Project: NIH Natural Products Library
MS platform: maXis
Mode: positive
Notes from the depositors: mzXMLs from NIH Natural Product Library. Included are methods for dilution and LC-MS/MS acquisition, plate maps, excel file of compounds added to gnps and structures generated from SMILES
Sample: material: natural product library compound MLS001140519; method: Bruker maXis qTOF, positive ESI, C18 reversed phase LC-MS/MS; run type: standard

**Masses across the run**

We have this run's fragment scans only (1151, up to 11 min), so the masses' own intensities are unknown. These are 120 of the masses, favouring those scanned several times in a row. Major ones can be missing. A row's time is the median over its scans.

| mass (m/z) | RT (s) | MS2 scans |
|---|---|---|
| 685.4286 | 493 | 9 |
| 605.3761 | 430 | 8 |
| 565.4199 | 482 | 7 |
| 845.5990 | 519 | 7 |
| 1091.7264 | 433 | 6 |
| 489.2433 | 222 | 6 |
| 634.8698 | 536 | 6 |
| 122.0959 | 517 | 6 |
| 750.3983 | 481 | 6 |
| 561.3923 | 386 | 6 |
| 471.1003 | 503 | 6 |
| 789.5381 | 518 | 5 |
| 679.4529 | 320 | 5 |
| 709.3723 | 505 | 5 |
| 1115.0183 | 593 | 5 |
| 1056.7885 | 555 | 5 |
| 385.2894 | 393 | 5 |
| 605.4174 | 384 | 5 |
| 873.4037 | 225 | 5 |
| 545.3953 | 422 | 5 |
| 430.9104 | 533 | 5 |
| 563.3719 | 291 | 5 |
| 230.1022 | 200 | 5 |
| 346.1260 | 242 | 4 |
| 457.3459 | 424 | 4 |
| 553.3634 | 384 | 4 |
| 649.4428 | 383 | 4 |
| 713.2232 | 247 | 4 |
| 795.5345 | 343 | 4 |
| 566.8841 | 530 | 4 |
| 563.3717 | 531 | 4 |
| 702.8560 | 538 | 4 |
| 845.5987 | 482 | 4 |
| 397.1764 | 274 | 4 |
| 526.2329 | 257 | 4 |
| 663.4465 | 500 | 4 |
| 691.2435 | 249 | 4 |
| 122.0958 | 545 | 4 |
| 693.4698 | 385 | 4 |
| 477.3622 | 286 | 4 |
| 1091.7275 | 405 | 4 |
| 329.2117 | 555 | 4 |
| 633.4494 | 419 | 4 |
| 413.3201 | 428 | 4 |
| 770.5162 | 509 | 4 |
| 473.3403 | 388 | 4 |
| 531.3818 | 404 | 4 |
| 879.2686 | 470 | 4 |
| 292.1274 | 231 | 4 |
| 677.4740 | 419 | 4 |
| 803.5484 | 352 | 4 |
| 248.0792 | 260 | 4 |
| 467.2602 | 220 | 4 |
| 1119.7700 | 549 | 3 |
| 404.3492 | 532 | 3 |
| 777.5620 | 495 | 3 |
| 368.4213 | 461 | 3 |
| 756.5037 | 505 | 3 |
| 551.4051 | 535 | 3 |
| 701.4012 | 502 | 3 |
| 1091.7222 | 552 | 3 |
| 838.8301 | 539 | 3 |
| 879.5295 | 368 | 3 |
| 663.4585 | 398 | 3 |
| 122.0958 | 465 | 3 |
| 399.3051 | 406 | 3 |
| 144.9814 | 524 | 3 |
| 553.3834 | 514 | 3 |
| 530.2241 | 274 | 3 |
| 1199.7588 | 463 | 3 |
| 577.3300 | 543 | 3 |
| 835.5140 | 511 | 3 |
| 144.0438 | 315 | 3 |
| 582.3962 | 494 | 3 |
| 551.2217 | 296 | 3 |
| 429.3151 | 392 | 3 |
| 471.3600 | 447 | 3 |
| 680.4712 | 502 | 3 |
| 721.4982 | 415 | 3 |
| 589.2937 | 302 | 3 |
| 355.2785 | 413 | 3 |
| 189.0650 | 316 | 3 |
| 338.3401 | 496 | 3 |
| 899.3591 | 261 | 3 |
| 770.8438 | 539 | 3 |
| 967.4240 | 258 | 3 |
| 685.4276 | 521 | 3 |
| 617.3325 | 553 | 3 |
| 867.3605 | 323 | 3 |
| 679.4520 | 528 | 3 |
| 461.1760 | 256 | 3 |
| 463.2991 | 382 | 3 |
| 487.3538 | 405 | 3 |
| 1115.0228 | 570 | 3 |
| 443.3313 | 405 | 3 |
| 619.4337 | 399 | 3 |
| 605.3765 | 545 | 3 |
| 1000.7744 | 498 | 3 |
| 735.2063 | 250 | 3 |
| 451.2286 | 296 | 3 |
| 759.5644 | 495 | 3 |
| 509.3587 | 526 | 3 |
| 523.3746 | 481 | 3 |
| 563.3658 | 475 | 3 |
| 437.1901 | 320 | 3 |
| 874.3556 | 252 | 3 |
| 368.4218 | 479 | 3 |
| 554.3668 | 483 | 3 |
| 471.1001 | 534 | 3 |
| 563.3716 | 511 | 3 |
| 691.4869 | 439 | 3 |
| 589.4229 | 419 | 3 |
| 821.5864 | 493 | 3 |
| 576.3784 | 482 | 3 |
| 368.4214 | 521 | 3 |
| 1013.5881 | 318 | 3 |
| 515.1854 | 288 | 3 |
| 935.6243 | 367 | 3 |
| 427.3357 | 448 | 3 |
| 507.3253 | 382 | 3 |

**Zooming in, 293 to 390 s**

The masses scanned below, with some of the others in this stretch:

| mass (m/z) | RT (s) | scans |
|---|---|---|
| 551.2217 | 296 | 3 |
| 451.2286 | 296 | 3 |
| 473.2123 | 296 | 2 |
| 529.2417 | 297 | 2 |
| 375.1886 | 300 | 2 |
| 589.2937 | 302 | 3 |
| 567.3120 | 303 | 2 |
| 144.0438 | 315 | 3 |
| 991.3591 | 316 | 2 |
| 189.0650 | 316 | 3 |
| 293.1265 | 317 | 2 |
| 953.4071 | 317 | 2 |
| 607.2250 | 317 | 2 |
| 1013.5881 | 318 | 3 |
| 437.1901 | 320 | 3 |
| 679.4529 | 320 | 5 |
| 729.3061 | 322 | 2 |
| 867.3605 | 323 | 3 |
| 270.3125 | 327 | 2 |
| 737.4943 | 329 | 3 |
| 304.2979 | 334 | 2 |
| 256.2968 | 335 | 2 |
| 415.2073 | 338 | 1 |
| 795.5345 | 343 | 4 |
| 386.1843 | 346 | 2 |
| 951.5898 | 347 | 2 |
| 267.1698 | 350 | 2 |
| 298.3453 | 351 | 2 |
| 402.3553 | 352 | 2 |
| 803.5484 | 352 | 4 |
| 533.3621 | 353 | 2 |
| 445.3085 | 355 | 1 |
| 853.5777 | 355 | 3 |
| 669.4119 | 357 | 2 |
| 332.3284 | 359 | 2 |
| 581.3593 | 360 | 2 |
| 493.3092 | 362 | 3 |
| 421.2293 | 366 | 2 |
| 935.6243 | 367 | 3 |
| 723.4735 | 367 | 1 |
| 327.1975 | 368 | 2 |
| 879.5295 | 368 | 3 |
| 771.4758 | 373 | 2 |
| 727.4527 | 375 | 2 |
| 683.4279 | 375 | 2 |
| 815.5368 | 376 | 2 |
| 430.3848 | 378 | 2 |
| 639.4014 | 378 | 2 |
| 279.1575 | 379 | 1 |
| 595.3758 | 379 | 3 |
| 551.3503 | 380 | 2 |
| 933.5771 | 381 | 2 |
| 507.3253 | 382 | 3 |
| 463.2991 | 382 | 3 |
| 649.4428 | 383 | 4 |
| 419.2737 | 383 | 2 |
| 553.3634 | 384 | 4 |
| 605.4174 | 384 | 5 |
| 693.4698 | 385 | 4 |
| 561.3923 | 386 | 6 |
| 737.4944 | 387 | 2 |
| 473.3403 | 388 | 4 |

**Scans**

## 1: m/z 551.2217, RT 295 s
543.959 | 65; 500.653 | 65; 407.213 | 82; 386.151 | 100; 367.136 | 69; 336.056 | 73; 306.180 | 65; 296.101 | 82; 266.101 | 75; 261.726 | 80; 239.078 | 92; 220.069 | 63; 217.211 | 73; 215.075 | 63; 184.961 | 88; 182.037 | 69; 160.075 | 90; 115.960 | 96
Ion formula probably C30H32N4NaO5+. This scan alone may not settle the call.

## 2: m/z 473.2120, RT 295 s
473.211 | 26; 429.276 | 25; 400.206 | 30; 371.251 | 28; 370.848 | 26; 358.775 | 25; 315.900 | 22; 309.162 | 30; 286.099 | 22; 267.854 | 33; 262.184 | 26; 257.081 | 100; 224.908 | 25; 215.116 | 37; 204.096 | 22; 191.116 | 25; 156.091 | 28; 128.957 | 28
Ion formula probably C28H29N2O5+. This scan alone may not settle the call.
Peaks: 257.081: C15H13O4+; 473.211: precursor
Possible structures for C28H28N2O5 [M+H]+ (probability): 0.06 Cc1coc2c(C)c3oc(=O)c(CCC(=O)N4CC5CC(C4)c4cccc(=O)n4C5)c(C)c3cc12; 0.04 Cc1oc2cc3oc(=O)c(CCC(=O)N4CC5CC(C4)c4cccc(=O)n4C5)c(C)c3cc2c1C; 0.90 something else

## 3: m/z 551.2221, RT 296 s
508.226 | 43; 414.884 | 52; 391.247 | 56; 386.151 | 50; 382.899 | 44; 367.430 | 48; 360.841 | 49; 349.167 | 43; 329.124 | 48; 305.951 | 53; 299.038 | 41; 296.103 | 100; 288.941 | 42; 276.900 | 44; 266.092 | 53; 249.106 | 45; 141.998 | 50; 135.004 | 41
Tentatively CCC(C)C(NC(=O)C1Cc2c([nH]c3ccccc23)C2c3ccccc3C(=O)N12)C(=O)N1CCCC1C(=O)O or a related isomer (C30H32N4O5, [M+Na]+). This scan alone may not settle the call.
Peaks: 508.226: C29H31N3NaO4+ (HNCO lost)
Possible structures for C30H32N4O5 [M+Na]+ (probability): 0.10 CCC(C)C(NC(=O)C1Cc2c([nH]c3ccccc23)C2c3ccccc3C(=O)N12)C(=O)N1CCCC1C(=O)O; 0.07 CC(C)CC(NC(=O)C1Cc2c([nH]c3ccccc23)C2c3ccccc3C(=O)N12)C(=O)N1CCCC1C(=O)O; 0.83 something else

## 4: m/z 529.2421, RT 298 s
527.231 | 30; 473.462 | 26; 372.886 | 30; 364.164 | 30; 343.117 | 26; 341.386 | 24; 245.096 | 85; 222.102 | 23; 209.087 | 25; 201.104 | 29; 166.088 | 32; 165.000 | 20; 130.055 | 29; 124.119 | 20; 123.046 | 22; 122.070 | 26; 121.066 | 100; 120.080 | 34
Elutes with scan 3, and the two masses fit one molecule, C30H32N4O5, as [M+Na]+ there and [M+H]+ here. Without that clue: Likely CC(C)CC(NC(=O)C1Cc2c([nH]c3ccccc23)C2c3ccccc3C(=O)N12)C(=O)N1CCCC1C(=O)O or a close isomer (C30H32N4O5, [M+H]+). Likely class: Carboxylic acids and derivatives. This scan alone may not settle the call.
Peaks: 120.080: C8H10N+; 121.066: C8H9O+; 123.046: C7H7O2+; 166.088: C9H12NO2+; 201.104: C12H13N2O+; 209.087: C5H13N4O5+; 222.102: C14H12N3+; 245.096: C18H13O+; 364.164: C21H22N3O3+
Possible structures for C30H32N4O5 [M+H]+ (probability): 0.21 CC(C)CC(NC(=O)C1Cc2c([nH]c3ccccc23)C2c3ccccc3C(=O)N12)C(=O)N1CCCC1C(=O)O; 0.15 CCC(C)C(NC(=O)C1Cc2c([nH]c3ccccc23)C2c3ccccc3C(=O)N12)C(=O)N1CCCC1C(=O)O; 0.64 something else

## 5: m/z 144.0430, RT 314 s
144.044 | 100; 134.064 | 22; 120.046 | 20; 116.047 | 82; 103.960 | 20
Ion formula probably C9H6NO+. May be an in-source fragment.

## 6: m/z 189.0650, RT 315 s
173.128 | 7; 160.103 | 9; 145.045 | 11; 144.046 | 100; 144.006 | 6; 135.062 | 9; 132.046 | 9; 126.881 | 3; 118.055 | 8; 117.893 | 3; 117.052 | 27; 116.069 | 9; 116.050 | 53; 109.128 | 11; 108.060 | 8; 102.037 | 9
Ion C10H9N2O2+, likely [M+H]+ of C10H8N2O2; structure open.
Peaks: 116.050: C8H6N+ (C2H3NO2 lost); 132.046: C8H6NO+ (C2H3NO lost); 144.046: C9H6NO+ (CH3NO lost)

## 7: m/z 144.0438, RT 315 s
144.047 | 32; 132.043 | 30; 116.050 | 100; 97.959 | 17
Ion formula probably C9H6NO+. May be an in-source fragment.
Peaks: 116.050: C8H6N+ (CO lost)

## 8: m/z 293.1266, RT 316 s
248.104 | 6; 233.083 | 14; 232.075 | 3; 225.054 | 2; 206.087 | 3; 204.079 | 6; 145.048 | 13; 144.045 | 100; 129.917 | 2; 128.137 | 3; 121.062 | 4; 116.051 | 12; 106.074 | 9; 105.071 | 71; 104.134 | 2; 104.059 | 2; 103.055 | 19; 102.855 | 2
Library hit: 2-(1H-indol-3-yl)-2-oxo-N-[(1R)-1-phenylethyl]acetamide; C18H16N2O2; [M+H]+; CC(NC(=O)C(=O)c1c[nH]c2ccccc12)c1ccccc1. Belongs to Organoheterocyclic compounds / Indoles and derivatives.
Peaks: 103.055: C8H7+; 105.071: C8H9+ (piece *C(C)c1ccccc1); 116.051: C8H6N+; 144.045: C9H6NO+; 204.079: C15H10N+ (C3H7NO2 lost); 232.075: C16H10NO+ (C2H7NO lost)

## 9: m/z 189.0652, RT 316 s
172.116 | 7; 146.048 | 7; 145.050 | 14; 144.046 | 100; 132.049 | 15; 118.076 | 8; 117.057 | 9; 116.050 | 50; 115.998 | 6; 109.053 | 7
Ion C10H9N2O2+, likely [M+H]+ of C10H8N2O2; structure open.
Peaks: 116.050: C8H6N+ (C2H3NO2 lost); 144.046: C9H6NO+ (CH3NO lost)

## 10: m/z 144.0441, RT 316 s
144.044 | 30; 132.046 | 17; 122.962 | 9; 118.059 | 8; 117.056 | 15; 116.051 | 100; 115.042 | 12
Ion formula probably C9H6NO+. May be an in-source fragment.
Peaks: 116.051: C8H6N+ (CO lost); 144.044: precursor

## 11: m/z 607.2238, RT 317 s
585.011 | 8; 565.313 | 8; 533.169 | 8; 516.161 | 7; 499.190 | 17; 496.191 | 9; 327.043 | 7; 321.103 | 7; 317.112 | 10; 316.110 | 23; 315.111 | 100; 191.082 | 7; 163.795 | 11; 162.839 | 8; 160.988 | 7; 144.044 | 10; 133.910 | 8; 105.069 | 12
Elutes with scan 8, and together they fit one molecule, C18H16N2O2, as [M+H]+ there and [2M+Na]+ here. Likely 2-(1H-indol-3-yl)-2-oxo-N-[(1R)-1-phenylethyl]acetamide, CC(NC(=O)C(=O)c1c[nH]c2ccccc12)c1ccccc1 or a close isomer (C18H16N2O2, [2M+Na]+). Likely class: Indoles and derivatives. Another ion of the same compound would help confirm this.
Peaks: 144.044: C9H6NO+; 516.161: C34H23NNaO3+ (C2H9N3O lost)

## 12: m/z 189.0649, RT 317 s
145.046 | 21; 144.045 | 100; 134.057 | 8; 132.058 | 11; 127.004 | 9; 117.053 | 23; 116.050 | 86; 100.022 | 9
Ion C10H9N2O2+, likely [M+H]+ of C10H8N2O2; structure open.
Peaks: 116.050: C8H6N+ (C2H3NO2 lost); 144.045: C9H6NO+ (CH3NO lost)

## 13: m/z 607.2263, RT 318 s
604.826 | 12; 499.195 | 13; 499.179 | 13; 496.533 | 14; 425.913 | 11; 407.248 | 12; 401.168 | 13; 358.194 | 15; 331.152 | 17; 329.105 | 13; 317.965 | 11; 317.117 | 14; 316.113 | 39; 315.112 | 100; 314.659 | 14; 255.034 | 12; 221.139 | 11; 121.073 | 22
Appears at about the same time as scan 8, and the two masses fit one molecule, C18H16N2O2, as [M+H]+ there and [2M+Na]+ here. Likely 2-(1H-indol-3-yl)-2-oxo-N-[(1R)-1-phenylethyl]acetamide, CC(NC(=O)C(=O)c1c[nH]c2ccccc12)c1ccccc1 or a close isomer (C18H16N2O2, [2M+Na]+). Likely class: Indoles and derivatives. Another ion of the same compound would help confirm this.
Peaks: 358.194: C23H24N3O+

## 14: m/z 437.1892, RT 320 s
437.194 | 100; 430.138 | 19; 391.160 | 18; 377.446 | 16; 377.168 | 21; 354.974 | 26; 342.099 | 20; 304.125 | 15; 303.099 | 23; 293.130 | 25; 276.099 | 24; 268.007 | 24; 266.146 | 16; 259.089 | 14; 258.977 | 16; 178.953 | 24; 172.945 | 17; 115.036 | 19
Ion formula probably C24H30NaO6+. This scan alone may not settle the call.

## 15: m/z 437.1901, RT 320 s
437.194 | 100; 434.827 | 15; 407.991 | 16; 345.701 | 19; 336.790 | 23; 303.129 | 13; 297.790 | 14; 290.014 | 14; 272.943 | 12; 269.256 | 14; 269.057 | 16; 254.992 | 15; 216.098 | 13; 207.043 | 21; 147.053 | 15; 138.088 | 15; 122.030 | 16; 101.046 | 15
Ion formula probably C24H30NaO6+. This scan alone may not settle the call.

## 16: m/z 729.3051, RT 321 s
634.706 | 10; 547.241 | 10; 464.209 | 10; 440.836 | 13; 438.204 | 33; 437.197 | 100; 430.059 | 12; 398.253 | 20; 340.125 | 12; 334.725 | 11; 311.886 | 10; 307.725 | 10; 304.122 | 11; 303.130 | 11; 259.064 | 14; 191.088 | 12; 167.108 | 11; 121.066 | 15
Tentative formulas, best first: C40H45N2O11+, score 0.09.

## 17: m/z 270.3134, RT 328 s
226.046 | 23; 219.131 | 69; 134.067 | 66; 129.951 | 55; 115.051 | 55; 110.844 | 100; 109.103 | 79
Ion formula probably C18H40N+. This scan alone may not settle the call. Some main peaks are unassigned, so the spectrum may be mixed.

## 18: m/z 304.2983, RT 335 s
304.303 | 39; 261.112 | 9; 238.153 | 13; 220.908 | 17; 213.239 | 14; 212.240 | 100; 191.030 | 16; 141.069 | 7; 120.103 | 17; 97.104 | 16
Ion formula probably C21H38N+. Likely class: Benzene and substituted derivatives.
Peaks: 212.240: C14H30N+ (C7H8 lost); 304.303: precursor

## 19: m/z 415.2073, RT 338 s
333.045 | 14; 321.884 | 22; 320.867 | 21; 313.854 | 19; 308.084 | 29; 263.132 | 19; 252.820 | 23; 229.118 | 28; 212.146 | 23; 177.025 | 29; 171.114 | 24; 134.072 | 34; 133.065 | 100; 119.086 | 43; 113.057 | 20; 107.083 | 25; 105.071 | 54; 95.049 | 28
Ion formula probably C24H31O6+. This scan alone may not settle the call. Some main peaks are unassigned, so the spectrum may be mixed.

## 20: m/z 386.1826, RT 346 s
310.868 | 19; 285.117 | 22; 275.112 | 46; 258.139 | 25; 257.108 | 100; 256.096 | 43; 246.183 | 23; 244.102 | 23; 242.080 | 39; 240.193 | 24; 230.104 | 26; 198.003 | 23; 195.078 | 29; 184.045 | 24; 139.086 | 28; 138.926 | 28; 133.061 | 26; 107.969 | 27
Composition C24H24N3O2+; not identified further. This scan alone may not settle the call. Some main peaks are unassigned, so the spectrum may be mixed.

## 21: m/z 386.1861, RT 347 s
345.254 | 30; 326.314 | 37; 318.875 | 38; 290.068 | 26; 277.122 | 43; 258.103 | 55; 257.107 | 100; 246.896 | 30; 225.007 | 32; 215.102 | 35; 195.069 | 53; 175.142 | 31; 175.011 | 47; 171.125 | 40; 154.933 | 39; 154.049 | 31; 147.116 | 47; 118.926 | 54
Composition C24H24N3O2+; not identified further. This scan alone may not settle the call. Some main peaks are unassigned, so the spectrum may be mixed.

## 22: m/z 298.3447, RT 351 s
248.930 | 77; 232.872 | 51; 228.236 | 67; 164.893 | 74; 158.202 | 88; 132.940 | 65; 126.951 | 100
Ion formula probably C20H44N+. This scan alone may not settle the call. Some main peaks are unassigned, so the spectrum may be mixed.

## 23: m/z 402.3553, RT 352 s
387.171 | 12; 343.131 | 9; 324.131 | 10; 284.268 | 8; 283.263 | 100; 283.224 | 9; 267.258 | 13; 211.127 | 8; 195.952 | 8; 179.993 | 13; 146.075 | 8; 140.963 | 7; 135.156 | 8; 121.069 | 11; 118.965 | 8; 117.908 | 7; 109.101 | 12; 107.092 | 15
Ion formula probably C23H48NO4+. This scan alone may not settle the call.
Peaks: 109.101: C8H13+; 283.263: C18H35O2+

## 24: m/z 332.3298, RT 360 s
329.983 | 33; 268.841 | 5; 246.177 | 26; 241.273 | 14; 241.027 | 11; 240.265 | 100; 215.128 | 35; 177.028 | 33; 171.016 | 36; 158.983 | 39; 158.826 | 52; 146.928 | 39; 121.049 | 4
Ion formula probably C23H42N+. Some main peaks are unassigned, so the spectrum may be mixed.

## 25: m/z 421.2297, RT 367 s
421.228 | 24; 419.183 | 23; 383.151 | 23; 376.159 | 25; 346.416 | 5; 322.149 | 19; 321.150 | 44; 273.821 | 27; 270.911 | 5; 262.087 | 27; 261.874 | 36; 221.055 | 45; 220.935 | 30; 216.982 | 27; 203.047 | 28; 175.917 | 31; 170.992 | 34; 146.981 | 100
Tentatively Tri(butoxyethyl)phosphate, CCCCOCCOP(=O)(OCCOCCCC)OCCOCCCC (C18H39O7P, [M+Na]+).

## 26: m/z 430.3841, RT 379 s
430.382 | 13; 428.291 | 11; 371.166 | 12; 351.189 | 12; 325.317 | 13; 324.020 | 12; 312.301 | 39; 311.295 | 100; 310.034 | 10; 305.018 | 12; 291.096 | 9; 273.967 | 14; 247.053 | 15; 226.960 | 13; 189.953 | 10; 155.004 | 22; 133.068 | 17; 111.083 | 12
Ion formula probably C25H52NO4+. This scan alone may not settle the call.

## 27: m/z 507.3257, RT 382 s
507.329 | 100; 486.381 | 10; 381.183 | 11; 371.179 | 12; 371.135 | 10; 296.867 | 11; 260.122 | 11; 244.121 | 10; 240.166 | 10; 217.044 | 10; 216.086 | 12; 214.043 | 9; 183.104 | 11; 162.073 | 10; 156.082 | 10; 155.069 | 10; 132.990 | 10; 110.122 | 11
Ion formula probably C29H47O7+. This scan alone may not settle the call.

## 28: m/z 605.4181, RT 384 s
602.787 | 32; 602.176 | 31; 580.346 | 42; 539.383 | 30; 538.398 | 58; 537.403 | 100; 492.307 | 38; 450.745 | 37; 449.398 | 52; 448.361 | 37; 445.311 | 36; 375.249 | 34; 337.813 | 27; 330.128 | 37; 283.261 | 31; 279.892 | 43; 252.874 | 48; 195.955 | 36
Ion formula probably C30H62NaO10+. Another ion of the same compound would help confirm this. Some main peaks are unassigned, so the spectrum may be mixed.

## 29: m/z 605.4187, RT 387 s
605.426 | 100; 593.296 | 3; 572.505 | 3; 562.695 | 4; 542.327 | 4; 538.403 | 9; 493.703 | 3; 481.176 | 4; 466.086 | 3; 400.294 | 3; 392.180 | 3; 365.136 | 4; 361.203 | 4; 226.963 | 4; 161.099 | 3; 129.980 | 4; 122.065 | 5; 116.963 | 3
Ion formula probably C30H62NaO10+. Another ion of the same compound would help confirm this.

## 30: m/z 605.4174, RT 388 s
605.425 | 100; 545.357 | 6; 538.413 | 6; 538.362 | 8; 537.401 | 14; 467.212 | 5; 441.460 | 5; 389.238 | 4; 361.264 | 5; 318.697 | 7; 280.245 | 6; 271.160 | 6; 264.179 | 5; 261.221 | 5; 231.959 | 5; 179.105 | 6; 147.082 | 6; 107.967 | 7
Ion formula probably C30H62NaO10+. Another ion of the same compound would help confirm this.

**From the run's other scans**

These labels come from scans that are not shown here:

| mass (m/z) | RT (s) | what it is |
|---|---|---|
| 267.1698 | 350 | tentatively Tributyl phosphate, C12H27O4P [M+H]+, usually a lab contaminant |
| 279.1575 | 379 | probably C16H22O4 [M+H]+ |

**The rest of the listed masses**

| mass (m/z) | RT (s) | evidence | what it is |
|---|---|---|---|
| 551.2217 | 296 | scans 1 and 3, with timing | tentatively CCC(C)C(NC(=O)C1Cc2c([nH]c3ccccc23)C2c3ccccc3C(=O)N12)C(=O)N1CCCC1C(=O)O or an isomer, C30H32N4O5 [M+Na]+, though it may just be [M+Na]+ of the molecule that gives 529.2417 (C30H32N4O5) |
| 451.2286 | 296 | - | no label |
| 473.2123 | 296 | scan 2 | tentatively C28H29N2O5+ |
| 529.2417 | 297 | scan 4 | likely CC(C)CC(NC(=O)C1Cc2c([nH]c3ccccc23)C2c3ccccc3C(=O)N12)C(=O)N1CCCC1C(=O)O or an isomer, C30H32N4O5 [M+H]+ |
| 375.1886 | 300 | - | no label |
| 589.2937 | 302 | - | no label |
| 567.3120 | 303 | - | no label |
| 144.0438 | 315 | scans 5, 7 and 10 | tentatively C9H6NO+ |
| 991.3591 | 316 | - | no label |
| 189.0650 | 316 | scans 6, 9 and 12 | probably C10H8N2O2 [M+H]+ |
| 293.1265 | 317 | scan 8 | putatively 2-(1H-indol-3-yl)-2-oxo-N-[(1R)-1-phenylethyl]acetamide, C18H16N2O2 [M+H]+ |
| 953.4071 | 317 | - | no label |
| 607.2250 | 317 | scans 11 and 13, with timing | probably [2M+Na]+ of the molecule that gives 293.1265 (C18H16N2O2) |
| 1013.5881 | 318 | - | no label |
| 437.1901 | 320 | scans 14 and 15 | tentatively C24H30NaO6+ |
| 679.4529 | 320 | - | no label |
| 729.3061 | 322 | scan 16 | no label |
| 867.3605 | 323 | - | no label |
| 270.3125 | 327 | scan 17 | tentatively C18H40N+ (the spectrum may be mixed) |
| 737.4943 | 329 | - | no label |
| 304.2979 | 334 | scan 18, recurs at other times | tentatively C21H38N+ (perhaps background, or a peak's tail) |
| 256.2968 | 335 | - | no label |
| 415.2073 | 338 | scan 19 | tentatively C24H31O6+ (the spectrum may be mixed) |
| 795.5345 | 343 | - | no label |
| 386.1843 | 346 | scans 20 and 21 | probably C24H24N3O2+ (the spectrum may be mixed) |
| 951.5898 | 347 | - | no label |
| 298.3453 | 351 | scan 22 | tentatively C20H44N+ (the spectrum may be mixed) |
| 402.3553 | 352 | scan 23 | tentatively C23H48NO4+ |
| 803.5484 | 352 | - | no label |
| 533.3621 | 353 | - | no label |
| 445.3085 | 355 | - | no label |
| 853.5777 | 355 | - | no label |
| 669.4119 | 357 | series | probably an ethoxylated polymer, in a series with steps of C2H4O |
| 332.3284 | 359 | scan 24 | tentatively C23H42N+ (the spectrum may be mixed) |
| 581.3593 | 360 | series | probably an ethoxylated polymer, in a series with steps of C2H4O |
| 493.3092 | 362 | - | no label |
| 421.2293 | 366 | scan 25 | tentatively Tri(butoxyethyl)phosphate, C18H39O7P [M+Na]+, usually a lab contaminant |
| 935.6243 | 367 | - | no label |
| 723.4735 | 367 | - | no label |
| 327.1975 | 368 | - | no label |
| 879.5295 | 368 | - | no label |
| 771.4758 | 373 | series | probably an ethoxylated polymer, in a series with steps of C2H4O |
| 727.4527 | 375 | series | probably an ethoxylated polymer, in a series with steps of C2H4O |
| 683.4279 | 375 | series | probably an ethoxylated polymer, in a series with steps of C2H4O |
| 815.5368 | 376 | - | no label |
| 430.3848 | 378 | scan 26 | tentatively C25H52NO4+ |
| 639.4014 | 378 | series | probably an ethoxylated polymer, in a series with steps of C2H4O |
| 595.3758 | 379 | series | probably an ethoxylated polymer, in a series with steps of C2H4O |
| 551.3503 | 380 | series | probably an ethoxylated polymer, in a series with steps of C2H4O |
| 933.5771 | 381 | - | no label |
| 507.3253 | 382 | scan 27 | tentatively C29H47O7+, in a PEG-type series, so probably a contaminant |
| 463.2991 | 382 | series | probably an ethoxylated polymer, in a series with steps of C2H4O |
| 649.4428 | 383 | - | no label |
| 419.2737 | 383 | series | probably an ethoxylated polymer, in a series with steps of C2H4O |
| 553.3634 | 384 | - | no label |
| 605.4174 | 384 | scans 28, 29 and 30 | tentatively C30H62NaO10+ (the spectrum may be mixed) |
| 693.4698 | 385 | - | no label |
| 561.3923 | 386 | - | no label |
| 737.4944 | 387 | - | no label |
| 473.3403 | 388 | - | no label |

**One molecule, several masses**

- At 317 s, 2 masses probably come from one molecule, putatively 2-(1H-indol-3-yl)-2-oxo-N-[(1R)-1-phenylethyl]acetamide (C18H16N2O2): 293.1265 [M+H]+ and 607.2250 [2M+Na]+.